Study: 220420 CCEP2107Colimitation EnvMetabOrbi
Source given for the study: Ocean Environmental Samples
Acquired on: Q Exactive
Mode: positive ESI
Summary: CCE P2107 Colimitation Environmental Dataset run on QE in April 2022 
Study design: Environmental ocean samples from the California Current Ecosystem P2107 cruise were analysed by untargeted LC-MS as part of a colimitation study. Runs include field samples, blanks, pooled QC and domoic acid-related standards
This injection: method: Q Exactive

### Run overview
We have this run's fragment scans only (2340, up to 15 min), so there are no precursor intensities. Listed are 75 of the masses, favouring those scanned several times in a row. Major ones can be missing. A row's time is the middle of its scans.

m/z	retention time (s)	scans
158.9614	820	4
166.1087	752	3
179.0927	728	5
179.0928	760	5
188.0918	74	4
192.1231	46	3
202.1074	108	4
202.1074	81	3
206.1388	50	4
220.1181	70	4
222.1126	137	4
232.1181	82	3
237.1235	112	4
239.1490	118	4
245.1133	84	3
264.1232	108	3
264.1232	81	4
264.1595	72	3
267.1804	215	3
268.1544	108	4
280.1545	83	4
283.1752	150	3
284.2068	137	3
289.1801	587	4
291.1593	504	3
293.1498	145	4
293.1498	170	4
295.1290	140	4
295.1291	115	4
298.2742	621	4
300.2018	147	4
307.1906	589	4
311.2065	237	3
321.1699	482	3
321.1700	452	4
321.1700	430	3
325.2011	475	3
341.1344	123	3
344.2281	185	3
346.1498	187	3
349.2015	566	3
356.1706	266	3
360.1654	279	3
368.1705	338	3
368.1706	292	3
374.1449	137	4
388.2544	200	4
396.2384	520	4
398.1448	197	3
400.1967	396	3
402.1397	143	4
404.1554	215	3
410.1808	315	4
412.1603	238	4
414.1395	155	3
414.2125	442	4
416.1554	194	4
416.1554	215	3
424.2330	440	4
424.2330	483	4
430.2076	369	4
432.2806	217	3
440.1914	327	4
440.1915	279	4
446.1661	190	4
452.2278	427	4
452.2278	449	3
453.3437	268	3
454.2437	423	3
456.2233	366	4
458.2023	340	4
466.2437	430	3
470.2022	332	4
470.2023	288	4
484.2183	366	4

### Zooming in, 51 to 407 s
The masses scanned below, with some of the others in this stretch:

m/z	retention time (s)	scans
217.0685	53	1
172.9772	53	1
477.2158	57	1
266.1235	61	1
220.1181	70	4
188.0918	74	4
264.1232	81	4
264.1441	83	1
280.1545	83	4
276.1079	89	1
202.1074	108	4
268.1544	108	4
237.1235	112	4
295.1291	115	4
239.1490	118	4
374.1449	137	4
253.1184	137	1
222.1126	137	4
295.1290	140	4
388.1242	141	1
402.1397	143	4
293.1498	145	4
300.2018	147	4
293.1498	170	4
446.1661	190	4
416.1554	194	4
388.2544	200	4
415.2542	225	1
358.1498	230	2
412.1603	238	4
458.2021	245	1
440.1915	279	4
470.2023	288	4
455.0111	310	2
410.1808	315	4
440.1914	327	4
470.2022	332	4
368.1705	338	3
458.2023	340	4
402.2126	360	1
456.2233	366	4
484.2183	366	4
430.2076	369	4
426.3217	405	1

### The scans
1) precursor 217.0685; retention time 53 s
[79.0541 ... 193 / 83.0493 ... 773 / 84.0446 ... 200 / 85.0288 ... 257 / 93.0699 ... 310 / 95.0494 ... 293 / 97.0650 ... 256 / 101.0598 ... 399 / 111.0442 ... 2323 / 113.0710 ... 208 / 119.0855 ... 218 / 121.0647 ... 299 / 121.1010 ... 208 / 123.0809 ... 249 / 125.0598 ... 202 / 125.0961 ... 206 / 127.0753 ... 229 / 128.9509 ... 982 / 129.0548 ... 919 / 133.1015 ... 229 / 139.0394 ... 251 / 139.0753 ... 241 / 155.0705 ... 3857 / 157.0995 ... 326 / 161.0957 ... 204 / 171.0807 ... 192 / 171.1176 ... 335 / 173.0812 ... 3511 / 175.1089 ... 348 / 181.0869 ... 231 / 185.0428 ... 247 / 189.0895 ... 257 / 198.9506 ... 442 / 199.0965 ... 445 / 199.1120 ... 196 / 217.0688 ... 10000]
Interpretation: Likely formula C7H14O6 ([M+Na]+, ion C7H14NaO6+).

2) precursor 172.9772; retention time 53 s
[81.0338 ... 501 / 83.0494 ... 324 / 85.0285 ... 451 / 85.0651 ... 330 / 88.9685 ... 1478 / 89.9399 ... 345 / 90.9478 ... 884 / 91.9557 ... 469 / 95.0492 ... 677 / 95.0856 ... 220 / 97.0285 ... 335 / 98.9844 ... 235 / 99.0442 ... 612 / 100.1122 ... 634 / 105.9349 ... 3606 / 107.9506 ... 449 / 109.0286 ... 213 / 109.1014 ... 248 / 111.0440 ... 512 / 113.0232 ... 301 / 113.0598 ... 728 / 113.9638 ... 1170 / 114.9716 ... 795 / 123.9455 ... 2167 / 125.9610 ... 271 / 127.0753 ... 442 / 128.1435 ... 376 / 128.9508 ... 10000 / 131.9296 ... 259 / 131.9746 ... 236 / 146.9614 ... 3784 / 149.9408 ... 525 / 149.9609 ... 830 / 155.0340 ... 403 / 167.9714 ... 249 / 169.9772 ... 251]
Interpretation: Reads as inorganic or metal-containing ion. (p = 0.80)

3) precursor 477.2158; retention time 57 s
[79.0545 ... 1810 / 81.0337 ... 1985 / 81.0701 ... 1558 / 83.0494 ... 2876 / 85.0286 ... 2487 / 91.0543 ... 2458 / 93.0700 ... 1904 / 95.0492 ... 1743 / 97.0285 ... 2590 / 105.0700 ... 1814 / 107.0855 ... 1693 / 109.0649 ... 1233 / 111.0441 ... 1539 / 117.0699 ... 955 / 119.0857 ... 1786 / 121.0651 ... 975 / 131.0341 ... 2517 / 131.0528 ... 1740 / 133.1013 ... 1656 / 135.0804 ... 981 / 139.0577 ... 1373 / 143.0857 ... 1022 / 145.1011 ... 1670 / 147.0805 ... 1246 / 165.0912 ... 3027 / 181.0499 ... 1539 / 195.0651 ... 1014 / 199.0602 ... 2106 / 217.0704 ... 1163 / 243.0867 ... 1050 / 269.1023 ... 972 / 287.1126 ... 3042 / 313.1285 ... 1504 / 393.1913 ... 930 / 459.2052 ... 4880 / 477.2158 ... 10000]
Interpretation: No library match. Formula candidates: C22H37O9S+ 0.34. Neutral losses: H2O to 459.2052. Small ions: 165.0912 C10H13O2+, 143.0857 C11H11+, 135.0804 C9H11O+, 131.0341 C5H7O4+, 121.0651 C8H9O+, 119.0857 C9H11+, 117.0699 C9H9+, 111.0441 C6H7O2+, 109.0649 C7H9O+, 107.0855 C8H11+, 105.0700 C8H9+, 97.0285 C5H5O2+, 95.0492 C6H7O+, 93.0700 C7H9+, 91.0543 C7H7+, 85.0286 C4H5O2+, 83.0494 C5H7O+, 81.0701 C6H9+, 81.0337 C5H5O+, 79.0545 C6H7+.

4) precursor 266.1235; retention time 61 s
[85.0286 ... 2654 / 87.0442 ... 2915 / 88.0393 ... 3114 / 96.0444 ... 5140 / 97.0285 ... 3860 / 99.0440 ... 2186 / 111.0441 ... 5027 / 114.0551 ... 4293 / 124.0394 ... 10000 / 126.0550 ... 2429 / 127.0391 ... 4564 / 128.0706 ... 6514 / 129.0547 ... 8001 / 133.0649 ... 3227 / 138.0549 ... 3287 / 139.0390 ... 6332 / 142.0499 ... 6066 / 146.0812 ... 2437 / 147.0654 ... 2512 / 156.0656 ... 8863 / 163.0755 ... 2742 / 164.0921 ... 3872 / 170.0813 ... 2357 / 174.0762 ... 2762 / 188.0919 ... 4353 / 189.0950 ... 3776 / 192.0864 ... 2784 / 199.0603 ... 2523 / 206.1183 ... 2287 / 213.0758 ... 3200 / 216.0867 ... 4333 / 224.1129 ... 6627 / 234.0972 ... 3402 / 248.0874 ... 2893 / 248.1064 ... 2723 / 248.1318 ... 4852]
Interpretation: Likely formula C10H19NO7 ([M+H]+, ion C10H20NO7+). (p = 0.82).
Fragment ions:
- m/z 234.0972 C9H16NO6+ (loss of CH4O)
- m/z 224.1129 C8H18NO6+ (loss of C2H2O)
- m/z 216.0867 C9H14NO5+
- m/z 213.0758 C10H13O5+ (loss of 2 H2O + NH3)
- m/z 199.0603 C9H11O5+
- m/z 192.0864 C7H14NO5+ (loss of C3H6O2)
- m/z 188.0919 C8H14NO4+ (loss of C2H6O3)
- m/z 174.0762 C7H12NO4+ (loss of C3H8O3)
- m/z 170.0813 C8H12NO3+
- m/z 164.0921 C6H14NO4+
- m/z 156.0656 C7H10NO3+
- m/z 147.0654 C6H11O4+
- m/z 146.0812 C6H12NO3+
- m/z 142.0499 C6H8NO3+
- m/z 139.0390 C7H7O3+
- m/z 138.0549 C7H8NO2+
- m/z 133.0649 C9H9O+
- m/z 129.0547 C6H9O3+
- m/z 128.0706 C6H10NO2+
- m/z 127.0391 C6H7O3+
- m/z 126.0550 C6H8NO2+
- m/z 124.0394 C6H6NO2+
- m/z 114.0551 C5H8NO2+
- m/z 111.0441 C6H7O2+
- m/z 99.0440 C5H7O2+
- m/z 97.0285 C5H5O2+
- m/z 96.0444 C5H6NO+
- m/z 88.0393 C3H6NO2+
- m/z 87.0442 C4H7O2+
- m/z 85.0286 C4H5O2+

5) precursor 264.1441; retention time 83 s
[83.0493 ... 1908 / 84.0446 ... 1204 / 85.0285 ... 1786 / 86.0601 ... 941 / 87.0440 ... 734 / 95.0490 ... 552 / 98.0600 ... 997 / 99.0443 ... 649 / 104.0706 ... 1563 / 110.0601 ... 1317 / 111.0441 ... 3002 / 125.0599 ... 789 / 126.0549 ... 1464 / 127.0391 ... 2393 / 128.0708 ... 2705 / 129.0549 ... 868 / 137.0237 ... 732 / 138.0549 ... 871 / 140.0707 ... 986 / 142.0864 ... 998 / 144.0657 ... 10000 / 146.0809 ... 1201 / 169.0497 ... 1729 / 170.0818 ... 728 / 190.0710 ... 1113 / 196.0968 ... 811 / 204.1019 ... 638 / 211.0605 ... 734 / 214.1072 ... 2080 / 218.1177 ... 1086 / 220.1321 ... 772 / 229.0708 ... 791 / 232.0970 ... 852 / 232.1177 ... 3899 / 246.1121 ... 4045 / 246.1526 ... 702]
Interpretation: Likely formula C11H21NO6 ([M+H]+, ion C11H22NO6+). (p = 0.86).
Fragment ions:
- m/z 232.1177 C10H18NO5+ (loss of CH4O)
- m/z 214.1072 C10H16NO4+
- m/z 196.0968 C10H14NO3+
- m/z 190.0710 C7H12NO5+ (loss of C4H10O)
- m/z 170.0818 C8H12NO3+
- m/z 169.0497 C8H9O4+
- m/z 146.0809 C6H12NO3+
- m/z 144.0657 C6H10NO3+
- m/z 142.0864 C7H12NO2+
- m/z 140.0707 C7H10NO2+
- m/z 138.0549 C7H8NO2+
- m/z 137.0237 C7H5O3+
- m/z 129.0549 C6H9O3+
- m/z 128.0708 C6H10NO2+
- m/z 127.0391 C6H7O3+
- m/z 126.0549 C6H8NO2+
- m/z 125.0599 C7H9O2+
- m/z 111.0441 C6H7O2+
- m/z 110.0601 C6H8NO+
- m/z 104.0706 C4H10NO2+
- m/z 99.0443 C5H7O2+
- m/z 98.0600 C5H8NO+
- m/z 95.0490 C6H7O+
- m/z 87.0440 C4H7O2+
- m/z 86.0601 C4H8NO+
- m/z 85.0285 C4H5O2+
- m/z 84.0446 C4H6NO+
- m/z 83.0493 C5H7O+

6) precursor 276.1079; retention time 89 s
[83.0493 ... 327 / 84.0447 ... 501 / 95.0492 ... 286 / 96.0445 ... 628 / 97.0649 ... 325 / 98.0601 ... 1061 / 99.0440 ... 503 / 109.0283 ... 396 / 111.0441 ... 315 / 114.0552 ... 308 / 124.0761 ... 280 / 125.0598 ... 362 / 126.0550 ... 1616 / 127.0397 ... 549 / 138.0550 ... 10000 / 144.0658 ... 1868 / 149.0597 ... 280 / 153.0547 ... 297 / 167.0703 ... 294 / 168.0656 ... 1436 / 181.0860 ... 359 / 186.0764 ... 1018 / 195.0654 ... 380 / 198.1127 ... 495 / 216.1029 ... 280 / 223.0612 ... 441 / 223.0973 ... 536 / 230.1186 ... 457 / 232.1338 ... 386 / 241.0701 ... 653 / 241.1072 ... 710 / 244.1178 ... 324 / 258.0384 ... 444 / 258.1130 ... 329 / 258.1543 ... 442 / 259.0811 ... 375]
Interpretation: [M+H-H2O]+ of C11H19NO8, probably N-Acetylmuramic Acid, CC(=O)NC1C(O)OC(CO)C(O)C1OC(C)C(=O)O. (p = 0.73). Likely class: Organooxygen compounds.
Ranked candidates:
- N-Acetylmuramic Acid, CC(=O)NC1C(O)OC(CO)C(O)C1OC(C)C(=O)O as [M+H-H2O]+: 73%
- CC(O)=NC1C2OCC(O2)C(O)C1OC(C)C(=O)O as [M+H]+: 13%
- not listed: 14%
Fragment ions:
- m/z 241.0701 C11H13O6+ (loss of H2O + NH3)
- m/z 223.0612 C11H11O5+ (loss of 2 H2O + NH3)
- m/z 198.1127 C10H16NO3+ (loss of CH2O4)
- m/z 186.0764 C8H12NO4+ (loss of C3H6O3)
- m/z 168.0656 C8H10NO3+
- m/z 144.0658 C6H10NO3+
- m/z 138.0550 C7H8NO2+
- m/z 127.0397 C6H7O3+
- m/z 126.0550 C6H8NO2+
- m/z 99.0440 C5H7O2+
- m/z 98.0601 C5H8NO+
- m/z 96.0445 C5H6NO+
- m/z 84.0447 C4H6NO+

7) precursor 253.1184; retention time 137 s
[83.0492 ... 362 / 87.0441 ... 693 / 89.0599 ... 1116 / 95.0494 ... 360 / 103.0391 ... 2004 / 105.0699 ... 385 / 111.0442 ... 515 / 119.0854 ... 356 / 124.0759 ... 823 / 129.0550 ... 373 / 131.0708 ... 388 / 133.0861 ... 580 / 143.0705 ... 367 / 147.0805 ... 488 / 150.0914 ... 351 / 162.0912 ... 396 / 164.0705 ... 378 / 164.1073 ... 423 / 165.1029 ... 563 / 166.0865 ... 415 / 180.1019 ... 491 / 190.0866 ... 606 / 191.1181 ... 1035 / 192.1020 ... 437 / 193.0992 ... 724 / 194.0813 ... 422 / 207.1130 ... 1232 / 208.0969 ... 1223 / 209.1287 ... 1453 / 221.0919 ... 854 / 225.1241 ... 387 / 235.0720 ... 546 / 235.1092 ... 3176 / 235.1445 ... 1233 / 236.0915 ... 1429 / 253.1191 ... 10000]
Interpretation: Likely formula C12H16N2O4 ([M+H]+, ion C12H17N2O4+). (p = 0.74).
Fragment ions:
- m/z 253.1191 precursor
- m/z 236.0915 C12H14NO4+ (loss of NH3)
- m/z 225.1241 C11H17N2O3+ (loss of CO)
- m/z 221.0919 C11H13N2O3+ (loss of CH4O)
- m/z 209.1287 C11H17N2O2+ (loss of CO2)
- m/z 208.0969 C11H14NO3+ (loss of CH3NO)
- m/z 207.1130 C11H15N2O2+ (loss of CH2O2)
- m/z 194.0813 C10H12NO3+ (loss of C2H5NO)
- m/z 192.1020 C11H14NO2+ (loss of CH3NO2)
- m/z 191.1181 C11H15N2O+ (loss of CH2O3)
- m/z 190.0866 C11H12NO2+ (loss of CH5NO2)
- m/z 180.1019 C10H14NO2+ (loss of C2H3NO2)
- m/z 166.0865 C9H12NO2+ (loss of C3H5NO2)
- m/z 165.1029 C9H13N2O+ (loss of C3H4O3)
- m/z 164.1073 C10H14NO+ (loss of C2H3NO3)
- m/z 164.0705 C9H10NO2+ (loss of C3H7NO2)
- m/z 162.0912 C10H12NO+ (loss of C2H5NO3)
- m/z 150.0914 C9H12NO+
- m/z 147.0805 C10H11O+
- m/z 143.0705 C7H11O3+
- m/z 131.0708 C6H11O3+
- m/z 129.0550 C6H9O3+
- m/z 124.0759 C7H10NO+
- m/z 119.0854 C9H11+
- m/z 111.0442 C6H7O2+
- m/z 105.0699 C8H9+
- m/z 103.0391 C4H7O3+
- m/z 95.0494 C6H7O+
- m/z 89.0599 C4H9O2+
- m/z 87.0441 C4H7O2+
- m/z 83.0492 C5H7O+

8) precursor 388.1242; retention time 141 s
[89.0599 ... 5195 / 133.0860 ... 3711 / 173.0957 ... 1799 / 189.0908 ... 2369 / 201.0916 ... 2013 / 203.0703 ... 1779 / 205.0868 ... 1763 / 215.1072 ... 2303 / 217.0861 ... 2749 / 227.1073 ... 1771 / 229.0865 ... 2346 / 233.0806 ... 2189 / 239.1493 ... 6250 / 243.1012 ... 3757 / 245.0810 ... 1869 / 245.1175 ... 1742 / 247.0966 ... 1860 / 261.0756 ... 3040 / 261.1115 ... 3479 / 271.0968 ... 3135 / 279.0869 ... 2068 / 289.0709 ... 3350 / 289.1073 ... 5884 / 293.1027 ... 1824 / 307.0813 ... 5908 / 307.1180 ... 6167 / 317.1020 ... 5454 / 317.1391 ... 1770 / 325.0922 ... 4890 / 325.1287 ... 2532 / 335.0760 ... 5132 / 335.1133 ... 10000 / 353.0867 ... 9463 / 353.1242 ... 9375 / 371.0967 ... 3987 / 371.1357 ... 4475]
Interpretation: Likely formula C16H18O10 ([M+NH4]+, ion C16H22NO10+). (p = 0.97).
Fragment ions:
- m/z 371.0967 C16H19O10+ (loss of NH3)
- m/z 353.0867 C16H17O9+ (loss of H2O + NH3)
- m/z 335.0760 C16H15O8+ (loss of 2 H2O + NH3)
- m/z 325.0922 C15H17O8+ (loss of CH5NO2)
- m/z 307.0813 C15H15O7+
- m/z 293.1027 C15H17O6+ (loss of CH5NO4)
- m/z 289.0709 C15H13O6+
- m/z 279.0869 C14H15O6+
- m/z 261.1115 C15H17O4+
- m/z 261.0756 C14H13O5+
- m/z 247.0966 C14H15O4+
- m/z 245.1175 C15H17O3+
- m/z 245.0810 C14H13O4+
- m/z 243.1012 C15H15O3+
- m/z 233.0806 C13H13O4+
- m/z 229.0865 C14H13O3+
- m/z 227.1073 C15H15O2+
- m/z 217.0861 C13H13O3+
- m/z 215.1072 C14H15O2+
- m/z 205.0868 C12H13O3+
- m/z 203.0703 C12H11O3+
- m/z 201.0916 C13H13O2+
- m/z 189.0908 C12H13O2+
- m/z 173.0957 C12H13O+
- m/z 89.0599 C4H9O2+

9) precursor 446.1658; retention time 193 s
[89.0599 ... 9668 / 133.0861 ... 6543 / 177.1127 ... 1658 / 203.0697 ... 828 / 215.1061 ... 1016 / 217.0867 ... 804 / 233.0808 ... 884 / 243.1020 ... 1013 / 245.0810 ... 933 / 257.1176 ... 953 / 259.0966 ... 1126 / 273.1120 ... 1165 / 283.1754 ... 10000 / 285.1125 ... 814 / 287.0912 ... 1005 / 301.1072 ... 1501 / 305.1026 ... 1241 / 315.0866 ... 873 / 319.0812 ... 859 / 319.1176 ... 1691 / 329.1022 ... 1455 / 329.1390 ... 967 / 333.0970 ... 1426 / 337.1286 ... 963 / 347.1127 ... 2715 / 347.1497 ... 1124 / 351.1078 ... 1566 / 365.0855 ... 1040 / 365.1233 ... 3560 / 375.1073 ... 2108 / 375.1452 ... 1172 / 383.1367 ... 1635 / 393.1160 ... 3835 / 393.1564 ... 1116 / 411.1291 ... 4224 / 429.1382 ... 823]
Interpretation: Likely formula C19H24O11 ([M+NH4]+, ion C19H28NO11+). (p = 0.96).
Fragment ions:
- m/z 411.1291 C19H23O10+ (loss of H2O + NH3)
- m/z 375.1073 C19H19O8+
- m/z 365.1233 C18H21O8+
- m/z 351.1078 C17H19O8+
- m/z 347.1127 C18H19O7+
- m/z 337.1286 C17H21O7+
- m/z 333.0970 C17H17O7+
- m/z 329.1022 C18H17O6+
- m/z 319.1176 C17H19O6+
- m/z 319.0812 C16H15O7+
- m/z 315.0866 C17H15O6+
- m/z 305.1026 C16H17O6+
- m/z 301.1072 C17H17O5+
- m/z 287.0912 C16H15O5+
- m/z 285.1125 C17H17O4+
- m/z 273.1120 C16H17O4+
- m/z 257.1176 C16H17O3+
- m/z 245.0810 C14H13O4+
- m/z 243.1020 C15H15O3+
- m/z 233.0808 C13H13O4+
- m/z 217.0867 C13H13O3+
- m/z 215.1061 C14H15O2+
- m/z 203.0697 C12H11O3+
- m/z 177.1127 C8H17O4+
- m/z 89.0599 C4H9O2+

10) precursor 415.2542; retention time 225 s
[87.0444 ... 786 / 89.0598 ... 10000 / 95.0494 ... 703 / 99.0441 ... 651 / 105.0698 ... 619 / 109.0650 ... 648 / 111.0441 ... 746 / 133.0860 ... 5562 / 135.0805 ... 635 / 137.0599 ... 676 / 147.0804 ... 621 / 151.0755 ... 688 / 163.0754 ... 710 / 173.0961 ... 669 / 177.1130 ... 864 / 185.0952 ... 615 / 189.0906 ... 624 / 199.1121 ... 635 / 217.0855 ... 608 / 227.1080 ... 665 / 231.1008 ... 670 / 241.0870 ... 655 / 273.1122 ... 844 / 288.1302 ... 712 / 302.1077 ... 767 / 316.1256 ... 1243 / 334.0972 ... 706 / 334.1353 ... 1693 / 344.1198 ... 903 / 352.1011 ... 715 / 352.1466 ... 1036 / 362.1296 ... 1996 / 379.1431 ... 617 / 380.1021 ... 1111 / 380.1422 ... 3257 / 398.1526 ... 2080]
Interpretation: [M+H]+ of C18H38O10; probably Nonaethylene glycol, OCCOCCOCCOCCOCCOCCOCCOCCOCCO or a near isomer. (p = 0.79).
Ranked candidates for C18H38O10 [M+H]+:
- Nonaethylene glycol, OCCOCCOCCOCCOCCOCCOCCOCCOCCO: 36%
- not listed: 64%
Fragment ions:
- m/z 217.0855 C13H13O3+
- m/z 199.1121 C14H15O+
- m/z 189.0906 C12H13O2+
- m/z 177.1130 C8H17O4+
- m/z 173.0961 C12H13O+
- m/z 163.0754 C10H11O2+
- m/z 151.0755 C9H11O2+
- m/z 147.0804 C10H11O+
- m/z 137.0599 C8H9O2+
- m/z 135.0805 C9H11O+
- m/z 111.0441 C6H7O2+
- m/z 109.0650 C7H9O+
- m/z 105.0698 C8H9+
- m/z 99.0441 C5H7O2+
- m/z 95.0494 C6H7O+
- m/z 89.0598 C4H9O2+
- m/z 87.0444 C4H7O2+

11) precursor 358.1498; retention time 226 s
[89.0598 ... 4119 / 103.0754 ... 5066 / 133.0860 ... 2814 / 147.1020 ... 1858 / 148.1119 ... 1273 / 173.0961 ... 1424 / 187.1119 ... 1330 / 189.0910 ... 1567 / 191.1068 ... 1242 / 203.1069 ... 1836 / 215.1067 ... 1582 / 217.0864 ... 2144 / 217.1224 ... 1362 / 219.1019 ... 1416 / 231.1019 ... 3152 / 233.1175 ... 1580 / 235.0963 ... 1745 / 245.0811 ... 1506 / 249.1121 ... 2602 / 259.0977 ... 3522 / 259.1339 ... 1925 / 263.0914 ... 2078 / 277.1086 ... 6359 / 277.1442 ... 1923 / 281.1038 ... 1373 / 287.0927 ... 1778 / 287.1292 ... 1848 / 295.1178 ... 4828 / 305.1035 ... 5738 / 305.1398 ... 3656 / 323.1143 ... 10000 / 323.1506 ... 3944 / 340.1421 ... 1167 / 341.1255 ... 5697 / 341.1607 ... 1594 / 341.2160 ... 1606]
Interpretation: Likely formula C16H20O8 ([M+NH4]+, ion C16H24NO8+). (p = 0.99).
Fragment ions:
- m/z 295.1178 C15H19O6+ (loss of CH5NO2)
- m/z 287.0927 C16H15O5+
- m/z 263.0914 C14H15O5+
- m/z 259.0977 C15H15O4+
- m/z 249.1121 C14H17O4+
- m/z 245.0811 C14H13O4+
- m/z 235.0963 C13H15O4+
- m/z 233.1175 C14H17O3+
- m/z 231.1019 C14H15O3+
- m/z 219.1019 C13H15O3+
- m/z 217.1224 C14H17O2+
- m/z 217.0864 C13H13O3+
- m/z 215.1067 C14H15O2+
- m/z 203.1069 C13H15O2+
- m/z 191.1068 C12H15O2+
- m/z 189.0910 C12H13O2+
- m/z 187.1119 C13H15O+
- m/z 173.0961 C12H13O+
- m/z 147.1020 C7H15O3+
- m/z 103.0754 C5H11O2+
- m/z 89.0598 C4H9O2+

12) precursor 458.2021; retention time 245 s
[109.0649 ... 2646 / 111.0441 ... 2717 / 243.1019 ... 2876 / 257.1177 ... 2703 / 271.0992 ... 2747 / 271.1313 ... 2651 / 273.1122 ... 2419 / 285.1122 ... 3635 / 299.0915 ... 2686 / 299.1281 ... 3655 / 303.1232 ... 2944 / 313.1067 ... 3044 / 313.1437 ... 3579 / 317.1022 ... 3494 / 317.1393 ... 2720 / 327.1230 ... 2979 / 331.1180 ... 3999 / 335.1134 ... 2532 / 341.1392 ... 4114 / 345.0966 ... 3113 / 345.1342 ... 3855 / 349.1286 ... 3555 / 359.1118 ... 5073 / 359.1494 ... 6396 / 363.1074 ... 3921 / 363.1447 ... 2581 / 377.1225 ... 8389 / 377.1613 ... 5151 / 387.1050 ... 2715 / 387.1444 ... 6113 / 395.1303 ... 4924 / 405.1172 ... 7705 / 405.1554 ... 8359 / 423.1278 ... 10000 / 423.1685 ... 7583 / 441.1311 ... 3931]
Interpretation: Likely formula C21H28O10 ([M+NH4]+, ion C21H32NO10+). (p = 0.96).
Fragment ions:
- m/z 405.1554 C21H25O8+ (loss of 2 H2O + NH3)
- m/z 387.1444 C21H23O7+
- m/z 377.1225 C19H21O8+
- m/z 363.1447 C19H23O7+
- m/z 363.1074 C18H19O8+
- m/z 359.1494 C20H23O6+
- m/z 349.1286 C18H21O7+
- m/z 345.1342 C19H21O6+
- m/z 345.0966 C18H17O7+
- m/z 341.1392 C20H21O5+
- m/z 331.1180 C18H19O6+
- m/z 327.1230 C19H19O5+
- m/z 317.1393 C18H21O5+
- m/z 313.1437 C19H21O4+
- m/z 313.1067 C18H17O5+
- m/z 299.1281 C18H19O4+
- m/z 243.1019 C15H15O3+
- m/z 111.0441 C6H7O2+
- m/z 109.0649 C7H9O+

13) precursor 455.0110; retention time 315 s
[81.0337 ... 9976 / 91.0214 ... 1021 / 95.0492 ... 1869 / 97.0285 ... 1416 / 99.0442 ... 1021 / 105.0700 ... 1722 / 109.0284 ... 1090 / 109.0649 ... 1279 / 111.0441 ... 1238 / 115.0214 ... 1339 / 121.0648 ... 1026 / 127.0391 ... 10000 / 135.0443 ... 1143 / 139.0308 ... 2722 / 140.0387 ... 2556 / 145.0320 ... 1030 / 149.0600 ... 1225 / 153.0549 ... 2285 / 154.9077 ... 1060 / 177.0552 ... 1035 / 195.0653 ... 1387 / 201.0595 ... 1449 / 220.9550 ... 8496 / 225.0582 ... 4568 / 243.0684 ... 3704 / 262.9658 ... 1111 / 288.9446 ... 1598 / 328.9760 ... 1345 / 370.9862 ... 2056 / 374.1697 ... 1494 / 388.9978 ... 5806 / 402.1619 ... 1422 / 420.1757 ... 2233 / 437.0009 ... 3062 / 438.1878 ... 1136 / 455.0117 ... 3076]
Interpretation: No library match. Formula: undetermined. Neutral losses: H2O to 437.0009. Small ions: 153.0549 C8H9O3+, 127.0391 C6H7O3+, 121.0648 C8H9O+, 111.0441 C6H7O2+, 109.0649 C7H9O+, 109.0284 C6H5O2+, 105.0700 C8H9+, 99.0442 C5H7O2+, 97.0285 C5H5O2+, 95.0492 C6H7O+, 81.0337 C5H5O+.

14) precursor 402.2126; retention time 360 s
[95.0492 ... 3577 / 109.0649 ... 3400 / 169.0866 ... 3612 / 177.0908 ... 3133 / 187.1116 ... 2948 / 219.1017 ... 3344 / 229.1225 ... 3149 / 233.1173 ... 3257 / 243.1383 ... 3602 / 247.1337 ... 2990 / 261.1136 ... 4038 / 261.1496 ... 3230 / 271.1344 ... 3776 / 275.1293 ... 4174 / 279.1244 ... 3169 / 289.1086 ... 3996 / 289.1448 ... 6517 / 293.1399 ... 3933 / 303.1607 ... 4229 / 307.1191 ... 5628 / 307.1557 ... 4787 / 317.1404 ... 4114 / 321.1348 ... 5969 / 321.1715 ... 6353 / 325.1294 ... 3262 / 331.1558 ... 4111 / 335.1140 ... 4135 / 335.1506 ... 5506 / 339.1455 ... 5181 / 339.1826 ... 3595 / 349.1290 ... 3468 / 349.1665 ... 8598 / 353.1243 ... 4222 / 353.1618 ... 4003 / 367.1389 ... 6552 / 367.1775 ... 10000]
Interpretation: Likely formula C19H28O8 ([M+NH4]+, ion C19H32NO8+).

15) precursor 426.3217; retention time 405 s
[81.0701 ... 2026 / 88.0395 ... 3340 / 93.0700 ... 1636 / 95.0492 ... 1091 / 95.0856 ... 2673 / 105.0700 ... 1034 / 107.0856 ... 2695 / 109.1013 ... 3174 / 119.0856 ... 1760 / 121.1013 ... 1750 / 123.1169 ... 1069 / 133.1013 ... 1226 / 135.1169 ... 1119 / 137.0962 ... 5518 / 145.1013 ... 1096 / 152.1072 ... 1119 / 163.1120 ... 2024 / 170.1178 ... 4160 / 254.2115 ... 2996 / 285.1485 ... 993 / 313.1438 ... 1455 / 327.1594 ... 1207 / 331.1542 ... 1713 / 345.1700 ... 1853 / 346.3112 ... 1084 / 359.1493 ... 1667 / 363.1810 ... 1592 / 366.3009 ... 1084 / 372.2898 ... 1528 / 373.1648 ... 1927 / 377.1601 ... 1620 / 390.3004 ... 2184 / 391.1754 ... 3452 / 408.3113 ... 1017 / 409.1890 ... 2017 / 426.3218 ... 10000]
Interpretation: Composition C24H44NO5+; not identified further. A better scan would help confirm this. (p = 0.97).
Fragment ions:
- m/z 426.3218 precursor
- m/z 408.3113 C24H42NO4+ (loss of H2O)
- m/z 390.3004 C24H40NO3+ (loss of 2 H2O)
- m/z 372.2898 C24H38NO2+ (loss of 3 H2O)
- m/z 366.3009 C22H40NO3+ (loss of C2H4O2)
- m/z 346.3112 C23H40NO+ (loss of CH4O4)
- m/z 254.2115 C15H28NO2+
- m/z 170.1178 C9H16NO2+
- m/z 163.1120 C11H15O+
- m/z 152.1072 C9H14NO+
- m/z 137.0962 C9H13O+
- m/z 135.1169 C10H15+
- m/z 123.1169 C9H15+
- m/z 121.1013 C9H13+
- m/z 119.0856 C9H11+
- m/z 109.1013 C8H13+
- m/z 107.0856 C8H11+
- m/z 105.0700 C8H9+
- m/z 95.0856 C7H11+
- m/z 95.0492 C6H7O+
- m/z 93.0700 C7H9+
- m/z 88.0395 C3H6NO2+
- m/z 81.0701 C6H9+

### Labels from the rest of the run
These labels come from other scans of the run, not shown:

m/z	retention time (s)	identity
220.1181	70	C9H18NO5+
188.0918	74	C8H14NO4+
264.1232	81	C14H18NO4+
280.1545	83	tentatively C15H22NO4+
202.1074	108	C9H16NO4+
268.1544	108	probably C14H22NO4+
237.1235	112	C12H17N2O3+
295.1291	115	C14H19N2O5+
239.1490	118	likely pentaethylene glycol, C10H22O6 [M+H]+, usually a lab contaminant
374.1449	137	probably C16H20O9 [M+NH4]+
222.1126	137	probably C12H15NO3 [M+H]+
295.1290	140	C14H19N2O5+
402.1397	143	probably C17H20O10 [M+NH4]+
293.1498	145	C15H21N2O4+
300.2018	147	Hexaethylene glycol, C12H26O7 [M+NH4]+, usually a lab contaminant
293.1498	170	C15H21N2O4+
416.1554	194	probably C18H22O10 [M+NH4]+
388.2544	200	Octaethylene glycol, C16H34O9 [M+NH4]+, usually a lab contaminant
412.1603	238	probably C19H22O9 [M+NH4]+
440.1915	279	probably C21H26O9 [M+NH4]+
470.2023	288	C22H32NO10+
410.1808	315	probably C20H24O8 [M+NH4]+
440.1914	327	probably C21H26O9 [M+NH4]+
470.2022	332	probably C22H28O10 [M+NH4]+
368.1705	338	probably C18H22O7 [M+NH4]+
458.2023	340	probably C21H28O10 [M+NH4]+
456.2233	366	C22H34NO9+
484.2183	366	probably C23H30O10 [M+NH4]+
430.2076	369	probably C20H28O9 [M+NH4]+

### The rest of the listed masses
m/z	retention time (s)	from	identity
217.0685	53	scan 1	probably C7H14O6 [M+Na]+
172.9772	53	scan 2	probably an inorganic or metal-containing ion
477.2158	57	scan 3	not assigned
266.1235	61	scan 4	probably C10H19NO7 [M+H]+
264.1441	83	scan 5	probably C11H21NO6 [M+H]+
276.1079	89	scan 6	likely N-Acetylmuramic Acid, C11H19NO8 [M+H-H2O]+
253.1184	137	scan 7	probably C12H16N2O4 [M+H]+
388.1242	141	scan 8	probably C16H18O10 [M+NH4]+
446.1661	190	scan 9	probably C19H24O11 [M+NH4]+
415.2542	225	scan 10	likely Nonaethylene glycol or an isomer, C18H38O10 [M+H]+, usually a lab contaminant
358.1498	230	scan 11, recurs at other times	probably C16H20O8 [M+NH4]+ (perhaps background, or a peak's tail)
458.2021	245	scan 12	probably C21H28O10 [M+NH4]+
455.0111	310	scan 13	not assigned
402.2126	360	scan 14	probably C19H28O8 [M+NH4]+
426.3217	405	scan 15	probably C24H44NO5+